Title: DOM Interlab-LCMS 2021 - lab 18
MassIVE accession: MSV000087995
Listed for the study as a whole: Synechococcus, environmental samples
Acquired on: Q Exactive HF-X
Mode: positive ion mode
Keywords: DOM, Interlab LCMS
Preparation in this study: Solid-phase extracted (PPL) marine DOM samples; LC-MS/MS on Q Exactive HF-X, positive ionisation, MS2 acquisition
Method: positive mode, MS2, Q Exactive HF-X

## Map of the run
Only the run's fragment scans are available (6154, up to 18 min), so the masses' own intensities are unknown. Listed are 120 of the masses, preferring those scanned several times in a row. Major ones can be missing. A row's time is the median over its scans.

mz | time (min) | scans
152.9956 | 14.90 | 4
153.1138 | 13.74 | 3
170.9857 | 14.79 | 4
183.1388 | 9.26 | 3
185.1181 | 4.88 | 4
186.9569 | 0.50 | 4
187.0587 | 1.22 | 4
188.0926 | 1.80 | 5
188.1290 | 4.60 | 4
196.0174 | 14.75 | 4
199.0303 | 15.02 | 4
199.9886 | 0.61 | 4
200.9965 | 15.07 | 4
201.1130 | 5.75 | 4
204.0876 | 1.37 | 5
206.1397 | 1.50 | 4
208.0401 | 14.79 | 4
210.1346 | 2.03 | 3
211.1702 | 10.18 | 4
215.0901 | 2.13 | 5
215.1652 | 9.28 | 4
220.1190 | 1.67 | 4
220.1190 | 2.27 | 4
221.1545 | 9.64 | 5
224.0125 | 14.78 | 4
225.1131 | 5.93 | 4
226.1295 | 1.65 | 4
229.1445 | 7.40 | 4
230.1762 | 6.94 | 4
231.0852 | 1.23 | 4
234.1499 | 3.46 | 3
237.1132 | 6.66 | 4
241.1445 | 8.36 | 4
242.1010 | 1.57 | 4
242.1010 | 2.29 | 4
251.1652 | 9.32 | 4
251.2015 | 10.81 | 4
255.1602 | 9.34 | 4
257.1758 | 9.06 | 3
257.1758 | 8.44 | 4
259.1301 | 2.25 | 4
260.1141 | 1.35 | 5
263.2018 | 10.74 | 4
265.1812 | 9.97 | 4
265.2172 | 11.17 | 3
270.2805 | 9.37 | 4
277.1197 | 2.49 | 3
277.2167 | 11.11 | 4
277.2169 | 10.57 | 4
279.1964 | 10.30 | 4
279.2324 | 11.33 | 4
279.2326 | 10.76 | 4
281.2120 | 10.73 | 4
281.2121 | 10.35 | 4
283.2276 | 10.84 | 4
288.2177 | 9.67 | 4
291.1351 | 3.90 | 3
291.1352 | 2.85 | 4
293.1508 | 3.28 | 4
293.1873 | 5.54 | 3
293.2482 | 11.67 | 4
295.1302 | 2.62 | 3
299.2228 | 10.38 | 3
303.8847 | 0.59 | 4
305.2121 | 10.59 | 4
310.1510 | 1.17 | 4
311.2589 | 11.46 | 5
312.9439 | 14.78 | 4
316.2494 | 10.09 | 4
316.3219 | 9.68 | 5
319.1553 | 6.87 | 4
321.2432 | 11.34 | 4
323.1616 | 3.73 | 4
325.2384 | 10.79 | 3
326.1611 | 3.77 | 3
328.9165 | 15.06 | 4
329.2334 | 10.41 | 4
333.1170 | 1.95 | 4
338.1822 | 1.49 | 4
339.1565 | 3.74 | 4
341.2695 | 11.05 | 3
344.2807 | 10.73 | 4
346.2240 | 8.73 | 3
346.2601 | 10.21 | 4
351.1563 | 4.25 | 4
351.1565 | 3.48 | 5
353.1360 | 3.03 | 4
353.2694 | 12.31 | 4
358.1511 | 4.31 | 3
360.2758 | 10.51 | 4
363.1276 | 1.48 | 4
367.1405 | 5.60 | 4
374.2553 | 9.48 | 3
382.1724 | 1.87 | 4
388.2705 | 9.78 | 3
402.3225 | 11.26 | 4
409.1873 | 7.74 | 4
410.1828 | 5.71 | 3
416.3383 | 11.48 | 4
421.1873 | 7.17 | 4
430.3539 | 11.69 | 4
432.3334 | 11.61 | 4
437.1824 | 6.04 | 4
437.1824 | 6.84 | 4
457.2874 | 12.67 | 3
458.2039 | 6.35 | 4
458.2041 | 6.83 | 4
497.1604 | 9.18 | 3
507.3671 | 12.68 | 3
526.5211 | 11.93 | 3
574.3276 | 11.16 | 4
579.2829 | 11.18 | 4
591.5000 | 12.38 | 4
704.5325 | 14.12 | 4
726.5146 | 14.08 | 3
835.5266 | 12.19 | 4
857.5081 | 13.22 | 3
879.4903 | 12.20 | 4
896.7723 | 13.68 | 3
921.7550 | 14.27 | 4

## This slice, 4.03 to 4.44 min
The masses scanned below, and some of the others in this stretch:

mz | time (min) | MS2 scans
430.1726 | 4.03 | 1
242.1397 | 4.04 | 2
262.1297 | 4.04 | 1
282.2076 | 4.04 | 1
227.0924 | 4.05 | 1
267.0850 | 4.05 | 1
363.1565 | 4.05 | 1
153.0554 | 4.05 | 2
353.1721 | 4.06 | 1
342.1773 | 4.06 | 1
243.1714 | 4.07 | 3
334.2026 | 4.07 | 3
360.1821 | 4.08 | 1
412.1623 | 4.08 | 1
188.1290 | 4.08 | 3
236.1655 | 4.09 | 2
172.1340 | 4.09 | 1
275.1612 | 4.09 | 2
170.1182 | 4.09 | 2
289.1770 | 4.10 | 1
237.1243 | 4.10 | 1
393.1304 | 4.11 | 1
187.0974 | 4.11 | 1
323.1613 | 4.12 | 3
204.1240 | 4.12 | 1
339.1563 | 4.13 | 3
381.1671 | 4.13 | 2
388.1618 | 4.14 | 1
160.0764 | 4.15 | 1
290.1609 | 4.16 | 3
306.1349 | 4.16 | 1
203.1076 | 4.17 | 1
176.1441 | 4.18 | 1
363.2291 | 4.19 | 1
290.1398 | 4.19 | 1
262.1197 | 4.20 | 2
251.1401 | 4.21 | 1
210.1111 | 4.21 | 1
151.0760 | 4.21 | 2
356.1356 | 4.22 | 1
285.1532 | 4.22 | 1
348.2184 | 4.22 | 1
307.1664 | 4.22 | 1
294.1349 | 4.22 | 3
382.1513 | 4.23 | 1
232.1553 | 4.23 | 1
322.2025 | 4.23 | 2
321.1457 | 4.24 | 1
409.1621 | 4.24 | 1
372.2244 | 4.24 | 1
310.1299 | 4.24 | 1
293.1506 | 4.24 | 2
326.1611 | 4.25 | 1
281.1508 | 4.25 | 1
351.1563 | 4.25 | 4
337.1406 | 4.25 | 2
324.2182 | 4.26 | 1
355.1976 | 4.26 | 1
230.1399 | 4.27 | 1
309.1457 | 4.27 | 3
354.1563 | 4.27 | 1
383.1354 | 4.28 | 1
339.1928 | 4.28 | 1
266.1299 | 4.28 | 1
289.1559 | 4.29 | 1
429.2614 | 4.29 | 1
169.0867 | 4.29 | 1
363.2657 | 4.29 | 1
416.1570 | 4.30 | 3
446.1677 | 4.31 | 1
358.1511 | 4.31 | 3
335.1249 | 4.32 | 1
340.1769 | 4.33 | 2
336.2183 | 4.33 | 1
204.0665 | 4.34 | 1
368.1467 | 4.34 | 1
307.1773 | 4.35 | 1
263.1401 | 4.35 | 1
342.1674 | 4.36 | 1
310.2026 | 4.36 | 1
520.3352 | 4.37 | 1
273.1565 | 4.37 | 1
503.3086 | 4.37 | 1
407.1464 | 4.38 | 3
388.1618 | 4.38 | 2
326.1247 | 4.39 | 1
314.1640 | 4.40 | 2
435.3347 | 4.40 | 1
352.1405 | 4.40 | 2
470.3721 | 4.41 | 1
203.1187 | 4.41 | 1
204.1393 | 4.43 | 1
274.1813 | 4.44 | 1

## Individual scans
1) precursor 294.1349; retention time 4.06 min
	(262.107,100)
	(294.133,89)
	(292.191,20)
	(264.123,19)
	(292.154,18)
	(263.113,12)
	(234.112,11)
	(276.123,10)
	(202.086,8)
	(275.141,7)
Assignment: Fragment formulas: 264.123 C14H18NO4+, 262.107 C14H16NO4+. The ion is C15H20NO5+.

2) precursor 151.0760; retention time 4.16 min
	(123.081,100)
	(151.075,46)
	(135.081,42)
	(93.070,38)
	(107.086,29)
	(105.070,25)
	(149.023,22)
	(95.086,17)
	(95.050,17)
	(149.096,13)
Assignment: The ion is C9H11O2+.

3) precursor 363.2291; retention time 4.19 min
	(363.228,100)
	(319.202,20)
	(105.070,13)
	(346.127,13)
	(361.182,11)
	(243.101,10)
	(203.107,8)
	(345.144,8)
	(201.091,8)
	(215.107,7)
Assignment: Ion formula probably C20H31N2O4+.

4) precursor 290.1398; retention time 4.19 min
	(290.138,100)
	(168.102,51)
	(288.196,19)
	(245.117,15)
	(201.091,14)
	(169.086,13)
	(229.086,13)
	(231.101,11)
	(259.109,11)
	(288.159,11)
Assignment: The ion is C16H20NO4+.

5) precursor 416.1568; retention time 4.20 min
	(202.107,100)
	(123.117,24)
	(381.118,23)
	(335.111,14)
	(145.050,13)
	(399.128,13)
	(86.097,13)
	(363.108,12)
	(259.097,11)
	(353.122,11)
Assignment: Assigned product ions: 202.107 C9H16NO4+, 123.117 C9H15+. Ion formula probably C18H26NO10+.

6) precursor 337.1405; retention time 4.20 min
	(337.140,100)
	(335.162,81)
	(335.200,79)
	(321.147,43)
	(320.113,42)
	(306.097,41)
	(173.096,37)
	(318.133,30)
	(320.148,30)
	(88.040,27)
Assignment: Ion formula probably C16H21N2O6+.

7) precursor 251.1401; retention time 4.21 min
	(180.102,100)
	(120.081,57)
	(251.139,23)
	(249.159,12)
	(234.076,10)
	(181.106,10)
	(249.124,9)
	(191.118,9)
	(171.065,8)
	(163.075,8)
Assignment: Assigned ions: 191.118 C11H15N2O+, 180.102 C10H14NO2+, 120.081 C8H10N+. [M+H]+ of C13H18N2O3; a weak lead is COC(=O)C(Cc1ccccc1)NC(=O)C(C)N or something close to it.
Chance of each structure for C13H18N2O3 [M+H]+:
  COC(=O)C(Cc1ccccc1)NC(=O)C(C)N: 12%
  something else: 88%

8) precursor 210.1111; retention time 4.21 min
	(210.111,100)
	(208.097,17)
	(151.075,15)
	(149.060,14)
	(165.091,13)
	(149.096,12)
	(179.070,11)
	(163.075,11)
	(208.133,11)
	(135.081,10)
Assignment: The ion is C9H17NNaO3+. This ion alone may not settle the call.

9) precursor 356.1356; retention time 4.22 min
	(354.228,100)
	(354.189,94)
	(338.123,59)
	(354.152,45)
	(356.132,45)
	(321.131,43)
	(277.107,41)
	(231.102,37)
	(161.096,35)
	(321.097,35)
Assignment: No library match. Formula: undetermined. Losses from the precursor: H2O to 338.123, H2O + NH3 to 321.097.

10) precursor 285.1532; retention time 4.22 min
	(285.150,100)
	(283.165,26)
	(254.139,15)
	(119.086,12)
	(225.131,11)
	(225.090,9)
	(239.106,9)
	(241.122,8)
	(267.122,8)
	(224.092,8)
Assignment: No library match. Formula: undetermined. Losses from the precursor: C2H4O2 to 225.131. By mass alone: 119.086 C9H11+.

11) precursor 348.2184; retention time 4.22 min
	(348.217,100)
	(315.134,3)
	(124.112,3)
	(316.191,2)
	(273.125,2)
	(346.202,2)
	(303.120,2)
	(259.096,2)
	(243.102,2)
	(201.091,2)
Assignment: Ion formula probably C20H30NO4+.

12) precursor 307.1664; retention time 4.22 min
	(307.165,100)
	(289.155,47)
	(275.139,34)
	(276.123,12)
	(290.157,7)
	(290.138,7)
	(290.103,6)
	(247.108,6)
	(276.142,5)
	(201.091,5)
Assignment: The ion is C16H23N2O4+.

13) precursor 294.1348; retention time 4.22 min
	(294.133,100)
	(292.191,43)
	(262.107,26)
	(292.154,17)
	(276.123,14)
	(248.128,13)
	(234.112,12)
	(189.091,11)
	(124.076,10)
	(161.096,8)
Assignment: The ion is C15H20NO5+.

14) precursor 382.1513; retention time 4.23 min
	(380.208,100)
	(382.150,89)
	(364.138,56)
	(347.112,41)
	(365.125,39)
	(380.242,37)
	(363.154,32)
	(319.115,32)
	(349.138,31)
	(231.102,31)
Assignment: Ion formula probably C18H24NO8+.

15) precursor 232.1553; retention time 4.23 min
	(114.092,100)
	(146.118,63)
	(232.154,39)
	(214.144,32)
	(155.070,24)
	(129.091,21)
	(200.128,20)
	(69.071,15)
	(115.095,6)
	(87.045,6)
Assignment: The ion is C11H22NO4+.

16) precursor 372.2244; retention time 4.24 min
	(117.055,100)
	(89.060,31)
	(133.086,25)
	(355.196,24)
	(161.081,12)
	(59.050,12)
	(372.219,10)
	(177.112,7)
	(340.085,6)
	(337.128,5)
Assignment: [M+NH4]+ of C15H30O9, probably COC(=O)COCCOCCOCCOCCOCCOCCO. Class: Carboxylic acids and derivatives.
Chance of each structure for C15H30O9 [M+NH4]+:
  COC(=O)COCCOCCOCCOCCOCCOCCO: 71%
  O=C(O)CCOCCOCCOCCOCCOCCOCCO: 5%
  something else: 24%

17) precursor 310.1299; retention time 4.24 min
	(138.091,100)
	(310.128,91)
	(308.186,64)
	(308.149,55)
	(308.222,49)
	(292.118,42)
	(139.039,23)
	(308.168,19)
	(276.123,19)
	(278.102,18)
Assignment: Assigned product ions: 292.118 C15H18NO5+, 138.091 C8H12NO+. The ion is C15H20NO6+.

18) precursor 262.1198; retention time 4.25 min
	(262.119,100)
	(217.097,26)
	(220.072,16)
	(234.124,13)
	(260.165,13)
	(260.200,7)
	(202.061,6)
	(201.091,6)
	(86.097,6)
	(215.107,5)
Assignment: Peaks explained: 234.124 C12H16N3O2+, 220.072 C10H10N3O3+, 217.097 C12H13N2O2+. [M+H]+ of C13H15N3O3: Imazapyr, CC(C)C1(C)NC(c2ncccc2C(=O)O)=NC1=O, or an isomer much like it.

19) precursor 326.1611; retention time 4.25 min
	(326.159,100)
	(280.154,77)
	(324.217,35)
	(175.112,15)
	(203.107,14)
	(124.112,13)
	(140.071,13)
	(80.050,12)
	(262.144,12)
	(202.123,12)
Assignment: C16H24NO6+; most likely C16H23NO6 as [M+H]+. No structure assigned. Class: Carboxylic acids and derivatives.
Chance of each structure for C16H23NO6 [M+H]+:
  COC(=O)CC1C(C(C)=CC=CC(C)C(=O)O)CNC1C(=O)O (in silico): 9%
  CC(=CC=CC(C)(C)C(=O)O)C1CNC(C(=O)O)C1CC(=O)O: 6%
  COC(=O)C(C)C=CC=C(C)C1CNC(C(=O)O)C1CC(=O)O (in silico): 3%
  something else: 82%

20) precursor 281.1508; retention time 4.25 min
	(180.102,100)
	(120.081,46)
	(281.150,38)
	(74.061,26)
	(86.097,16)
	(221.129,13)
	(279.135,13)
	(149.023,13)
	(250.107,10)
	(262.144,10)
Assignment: C14H21N2O4+; most likely C14H20N2O4 as [M+H]+. No structure assigned. Class: Carboxylic acids and derivatives.
Chance of each structure for C14H20N2O4 [M+H]+:
  COC(=O)C(Cc1ccccc1)NC(=O)C(N)C(C)O (in silico): 23%
  something else: 77%

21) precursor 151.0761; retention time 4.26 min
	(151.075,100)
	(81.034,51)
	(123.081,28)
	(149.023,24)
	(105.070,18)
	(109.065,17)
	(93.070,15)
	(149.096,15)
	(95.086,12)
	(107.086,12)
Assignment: The ion is C9H11O2+.

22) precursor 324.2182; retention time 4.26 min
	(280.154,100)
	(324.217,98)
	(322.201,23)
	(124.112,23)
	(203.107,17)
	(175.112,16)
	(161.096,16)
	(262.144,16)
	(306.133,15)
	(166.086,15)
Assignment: Ion formula probably C18H30NO4+.

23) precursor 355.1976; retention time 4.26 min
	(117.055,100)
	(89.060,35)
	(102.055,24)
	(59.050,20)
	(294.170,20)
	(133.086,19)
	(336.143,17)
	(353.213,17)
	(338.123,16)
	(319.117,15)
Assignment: Comes out with scan 16, and together they fit one molecule, C15H30O9, as [M+NH4]+ there and [M+H]+ here. The ion is then C15H31O9+.

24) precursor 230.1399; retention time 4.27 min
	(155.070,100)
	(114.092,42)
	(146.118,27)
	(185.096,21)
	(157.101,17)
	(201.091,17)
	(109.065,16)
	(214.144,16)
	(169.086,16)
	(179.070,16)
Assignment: The ion is C11H20NO4+.

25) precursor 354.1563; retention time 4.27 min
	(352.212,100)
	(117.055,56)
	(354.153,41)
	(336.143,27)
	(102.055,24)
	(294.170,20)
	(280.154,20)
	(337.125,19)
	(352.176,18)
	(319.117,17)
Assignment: Ion formula probably C17H24NO7+.

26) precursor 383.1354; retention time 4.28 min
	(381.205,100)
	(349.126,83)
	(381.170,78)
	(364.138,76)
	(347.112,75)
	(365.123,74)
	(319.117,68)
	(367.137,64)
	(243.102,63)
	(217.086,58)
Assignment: Ion formula probably C18H23O9+.

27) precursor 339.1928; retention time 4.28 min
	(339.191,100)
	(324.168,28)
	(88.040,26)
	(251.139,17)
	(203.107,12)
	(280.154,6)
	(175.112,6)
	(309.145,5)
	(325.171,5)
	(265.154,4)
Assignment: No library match. Formula candidates: C17H27N2O5+, score 0.90. The first would be C17H26N2O5 as [M+H]+. By mass alone: 88.040 C3H6NO2+.

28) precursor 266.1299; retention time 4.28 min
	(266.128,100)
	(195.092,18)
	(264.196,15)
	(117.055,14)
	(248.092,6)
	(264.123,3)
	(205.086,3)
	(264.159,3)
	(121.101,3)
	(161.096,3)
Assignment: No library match. Formula: undetermined.

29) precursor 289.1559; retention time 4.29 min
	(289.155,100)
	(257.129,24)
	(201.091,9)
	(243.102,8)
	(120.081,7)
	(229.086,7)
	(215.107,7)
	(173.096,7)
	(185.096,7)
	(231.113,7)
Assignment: Ion formula probably C16H21N2O3+.

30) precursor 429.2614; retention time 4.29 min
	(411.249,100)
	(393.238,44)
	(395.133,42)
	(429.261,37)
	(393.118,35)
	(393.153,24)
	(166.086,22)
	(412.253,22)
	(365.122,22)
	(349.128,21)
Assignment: Assigned ions: 411.249 C21H35N2O6+, 393.238 C21H33N2O5+, 166.086 C9H12NO2+. Ion formula probably C21H37N2O7+. Some main peaks are unassigned, so the spectrum may be mixed.

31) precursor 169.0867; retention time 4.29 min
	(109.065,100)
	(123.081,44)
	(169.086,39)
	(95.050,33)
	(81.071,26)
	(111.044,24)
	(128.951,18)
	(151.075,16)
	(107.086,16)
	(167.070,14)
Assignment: The ion is C9H13O3+.

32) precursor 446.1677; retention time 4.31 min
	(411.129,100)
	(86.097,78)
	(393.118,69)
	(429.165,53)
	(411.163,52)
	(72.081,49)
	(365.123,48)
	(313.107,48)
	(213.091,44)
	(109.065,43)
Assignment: Ion formula probably C19H28NO11+.

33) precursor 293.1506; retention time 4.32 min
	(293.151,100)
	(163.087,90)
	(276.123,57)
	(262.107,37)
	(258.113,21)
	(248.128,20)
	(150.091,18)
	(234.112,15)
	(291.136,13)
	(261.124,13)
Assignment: C15H21N2O4+; most likely C15H17NO4 as [M+NH4]+. No structure assigned.

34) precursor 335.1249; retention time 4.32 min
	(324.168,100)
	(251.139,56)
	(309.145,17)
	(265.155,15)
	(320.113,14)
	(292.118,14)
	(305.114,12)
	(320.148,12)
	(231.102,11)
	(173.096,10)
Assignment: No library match. Formula: undetermined. Losses from the precursor: CH2O to 305.114, HNCO to 292.118.

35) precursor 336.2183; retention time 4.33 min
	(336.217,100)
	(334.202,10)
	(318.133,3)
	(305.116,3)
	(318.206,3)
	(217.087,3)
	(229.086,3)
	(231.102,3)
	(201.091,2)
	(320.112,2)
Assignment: The ion is C19H30NO4+.

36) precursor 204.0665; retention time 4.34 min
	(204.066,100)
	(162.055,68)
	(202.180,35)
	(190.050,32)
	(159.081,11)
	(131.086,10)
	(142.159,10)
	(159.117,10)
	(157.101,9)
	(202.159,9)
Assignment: Fragment formulas: 190.050 C10H8NO3+, 162.055 C9H8NO2+. C11H10NO3+; most likely C11H9NO3 as [M+H]+. No structure assigned.

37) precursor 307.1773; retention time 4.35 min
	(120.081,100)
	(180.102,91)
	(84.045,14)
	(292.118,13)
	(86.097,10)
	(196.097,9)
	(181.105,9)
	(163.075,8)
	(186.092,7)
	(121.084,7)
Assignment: Ion formula probably C15H23N4O3+.

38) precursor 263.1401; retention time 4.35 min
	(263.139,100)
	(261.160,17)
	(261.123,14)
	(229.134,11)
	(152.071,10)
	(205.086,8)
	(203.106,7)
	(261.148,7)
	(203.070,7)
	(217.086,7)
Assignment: Ion formula probably C14H19N2O3+. This ion alone may not settle the call.

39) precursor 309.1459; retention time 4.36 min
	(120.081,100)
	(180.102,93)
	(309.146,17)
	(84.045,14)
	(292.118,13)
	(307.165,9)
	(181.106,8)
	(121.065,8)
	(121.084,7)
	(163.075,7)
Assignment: The ion is C15H21N2O5+.

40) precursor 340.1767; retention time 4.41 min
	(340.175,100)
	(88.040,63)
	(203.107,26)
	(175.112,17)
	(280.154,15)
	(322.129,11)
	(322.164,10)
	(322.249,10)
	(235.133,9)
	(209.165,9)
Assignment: Fragment formulas: 203.107 C13H15O2+, 175.112 C12H15O+, 88.040 C3H6NO2+. The ion is C17H26NO6+.

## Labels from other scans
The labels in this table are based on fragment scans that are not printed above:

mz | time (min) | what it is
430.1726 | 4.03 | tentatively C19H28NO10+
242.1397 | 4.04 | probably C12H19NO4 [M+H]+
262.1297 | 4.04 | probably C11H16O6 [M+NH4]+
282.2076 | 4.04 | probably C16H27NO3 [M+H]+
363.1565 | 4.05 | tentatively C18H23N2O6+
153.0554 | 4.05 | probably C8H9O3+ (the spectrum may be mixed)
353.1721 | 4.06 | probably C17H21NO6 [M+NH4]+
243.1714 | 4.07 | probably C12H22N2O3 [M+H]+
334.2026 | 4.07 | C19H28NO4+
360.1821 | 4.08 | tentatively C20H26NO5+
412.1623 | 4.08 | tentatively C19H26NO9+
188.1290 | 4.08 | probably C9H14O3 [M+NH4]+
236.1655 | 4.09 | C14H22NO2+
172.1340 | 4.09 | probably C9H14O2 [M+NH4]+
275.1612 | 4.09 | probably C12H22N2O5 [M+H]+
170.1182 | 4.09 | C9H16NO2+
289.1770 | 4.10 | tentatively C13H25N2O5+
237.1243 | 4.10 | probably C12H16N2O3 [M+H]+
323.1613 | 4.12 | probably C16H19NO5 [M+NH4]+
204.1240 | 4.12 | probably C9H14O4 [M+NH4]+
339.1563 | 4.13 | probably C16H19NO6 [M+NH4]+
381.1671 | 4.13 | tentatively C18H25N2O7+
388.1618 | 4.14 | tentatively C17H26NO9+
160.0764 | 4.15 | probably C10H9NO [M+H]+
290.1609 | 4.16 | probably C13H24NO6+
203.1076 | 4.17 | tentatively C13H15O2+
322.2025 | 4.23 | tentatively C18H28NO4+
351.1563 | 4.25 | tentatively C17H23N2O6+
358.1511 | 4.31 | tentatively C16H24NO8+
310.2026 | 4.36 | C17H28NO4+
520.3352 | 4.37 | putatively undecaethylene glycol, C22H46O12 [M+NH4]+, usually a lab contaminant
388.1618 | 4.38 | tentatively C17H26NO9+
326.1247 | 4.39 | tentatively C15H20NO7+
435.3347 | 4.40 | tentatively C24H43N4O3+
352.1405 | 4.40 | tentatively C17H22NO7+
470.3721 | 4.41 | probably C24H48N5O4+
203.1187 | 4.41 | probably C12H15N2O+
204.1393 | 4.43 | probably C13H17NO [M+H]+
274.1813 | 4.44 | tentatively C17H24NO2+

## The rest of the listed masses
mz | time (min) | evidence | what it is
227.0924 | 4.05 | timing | probably [M+H-H2O]+ of the molecule that gives 262.1297 (C11H16O6)
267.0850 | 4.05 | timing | probably [M+Na]+ of the molecule that gives 262.1297 (C11H16O6)
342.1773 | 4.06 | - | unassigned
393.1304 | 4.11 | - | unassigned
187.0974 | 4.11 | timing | probably [M+H]+ of the molecule that gives 204.1240 (C9H14O4)
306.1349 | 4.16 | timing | probably [M+H]+ of the molecule that gives 323.1613 (C16H19NO5)
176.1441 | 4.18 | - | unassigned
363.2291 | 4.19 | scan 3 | tentatively C20H31N2O4+
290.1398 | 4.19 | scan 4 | C16H20NO4+
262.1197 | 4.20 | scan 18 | Imazapyr or an isomer, C13H15N3O3 [M+H]+
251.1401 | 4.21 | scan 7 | tentatively COC(=O)C(Cc1ccccc1)NC(=O)C(C)N or an isomer, C13H18N2O3 [M+H]+
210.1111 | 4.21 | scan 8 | probably C9H17NNaO3+
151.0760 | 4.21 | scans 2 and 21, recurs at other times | C9H11O2+ (perhaps background, or a peak's tail)
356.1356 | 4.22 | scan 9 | unassigned
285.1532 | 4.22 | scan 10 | unassigned
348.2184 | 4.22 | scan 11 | tentatively C20H30NO4+
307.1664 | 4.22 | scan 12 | C16H23N2O4+
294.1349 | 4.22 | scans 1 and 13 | C15H20NO5+
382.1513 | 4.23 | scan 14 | tentatively C18H24NO8+
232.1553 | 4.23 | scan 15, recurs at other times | C11H22NO4+ (perhaps background, or a peak's tail)
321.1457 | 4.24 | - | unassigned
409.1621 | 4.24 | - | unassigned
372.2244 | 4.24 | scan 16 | likely COC(=O)COCCOCCOCCOCCOCCOCCO, C15H30O9 [M+NH4]+, usually a lab contaminant
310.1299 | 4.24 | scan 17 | C15H20NO6+
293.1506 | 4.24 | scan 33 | probably C15H17NO4 [M+NH4]+
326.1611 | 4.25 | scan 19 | probably C16H23NO6 [M+H]+
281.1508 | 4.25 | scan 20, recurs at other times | probably C14H20N2O4 [M+H]+ (perhaps background, or a peak's tail)
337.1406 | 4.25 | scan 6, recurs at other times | tentatively C16H21N2O6+ (perhaps background, or a peak's tail)
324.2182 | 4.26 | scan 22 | tentatively C18H30NO4+
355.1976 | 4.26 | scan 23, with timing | probably [M+H]+ of the molecule that gives 372.2244 (likely COC(=O)COCCOCCOCCOCCOCCOCCO), usually a lab contaminant
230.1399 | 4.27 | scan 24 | C11H20NO4+
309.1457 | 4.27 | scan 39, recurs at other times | C15H21N2O5+ (perhaps background, or a peak's tail)
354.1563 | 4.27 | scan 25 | tentatively C17H24NO7+
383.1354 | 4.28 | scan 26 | tentatively C18H23O9+
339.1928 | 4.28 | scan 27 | unassigned
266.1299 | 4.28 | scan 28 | unassigned
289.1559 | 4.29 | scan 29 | tentatively C16H21N2O3+
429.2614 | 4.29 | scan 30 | tentatively C21H37N2O7+ (the spectrum may be mixed)
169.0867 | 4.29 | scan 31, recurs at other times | C9H13O3+ (perhaps background, or a peak's tail)
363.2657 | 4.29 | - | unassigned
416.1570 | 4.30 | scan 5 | tentatively C18H26NO10+
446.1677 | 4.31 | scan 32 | tentatively C19H28NO11+
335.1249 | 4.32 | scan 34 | unassigned
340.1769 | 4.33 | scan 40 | C17H26NO6+
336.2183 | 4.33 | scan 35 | probably C19H30NO4+
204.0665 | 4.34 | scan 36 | probably C11H9NO3 [M+H]+
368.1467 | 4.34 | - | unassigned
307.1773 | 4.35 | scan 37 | tentatively C15H23N4O3+
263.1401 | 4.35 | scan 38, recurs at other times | tentatively C14H19N2O3+ (perhaps background, or a peak's tail)
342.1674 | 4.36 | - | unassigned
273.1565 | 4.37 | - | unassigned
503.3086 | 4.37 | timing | probably [M+H]+ of the molecule that gives 520.3352 (putatively undecaethylene glycol), usually a lab contaminant
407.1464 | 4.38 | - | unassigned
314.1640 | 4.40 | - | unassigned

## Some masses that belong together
- At 4.04 min, 3 masses probably come from one molecule, C11H16O6: 262.1297 [M+NH4]+, 267.0850 [M+Na]+ and 227.0924 [M+H-H2O]+.
- At 4.12 min, 2 masses probably come from one molecule, C16H19NO5: 323.1613 [M+NH4]+ and 306.1349 [M+H]+.
- At 4.12 min, 2 masses probably come from one molecule, C9H14O4: 204.1240 [M+NH4]+ and 187.0974 [M+H]+.
- At 4.24 min, 2 masses probably come from one molecule, likely COC(=O)COCCOCCOCCOCCOCCOCCO (C15H30O9), usually a lab contaminant: 372.2244 [M+NH4]+ and 355.1976 [M+H]+.
- At 4.37 min, 2 masses probably come from one molecule, putatively undecaethylene glycol (C22H46O12), usually a lab contaminant: 520.3352 [M+NH4]+ and 503.3086 [M+H]+.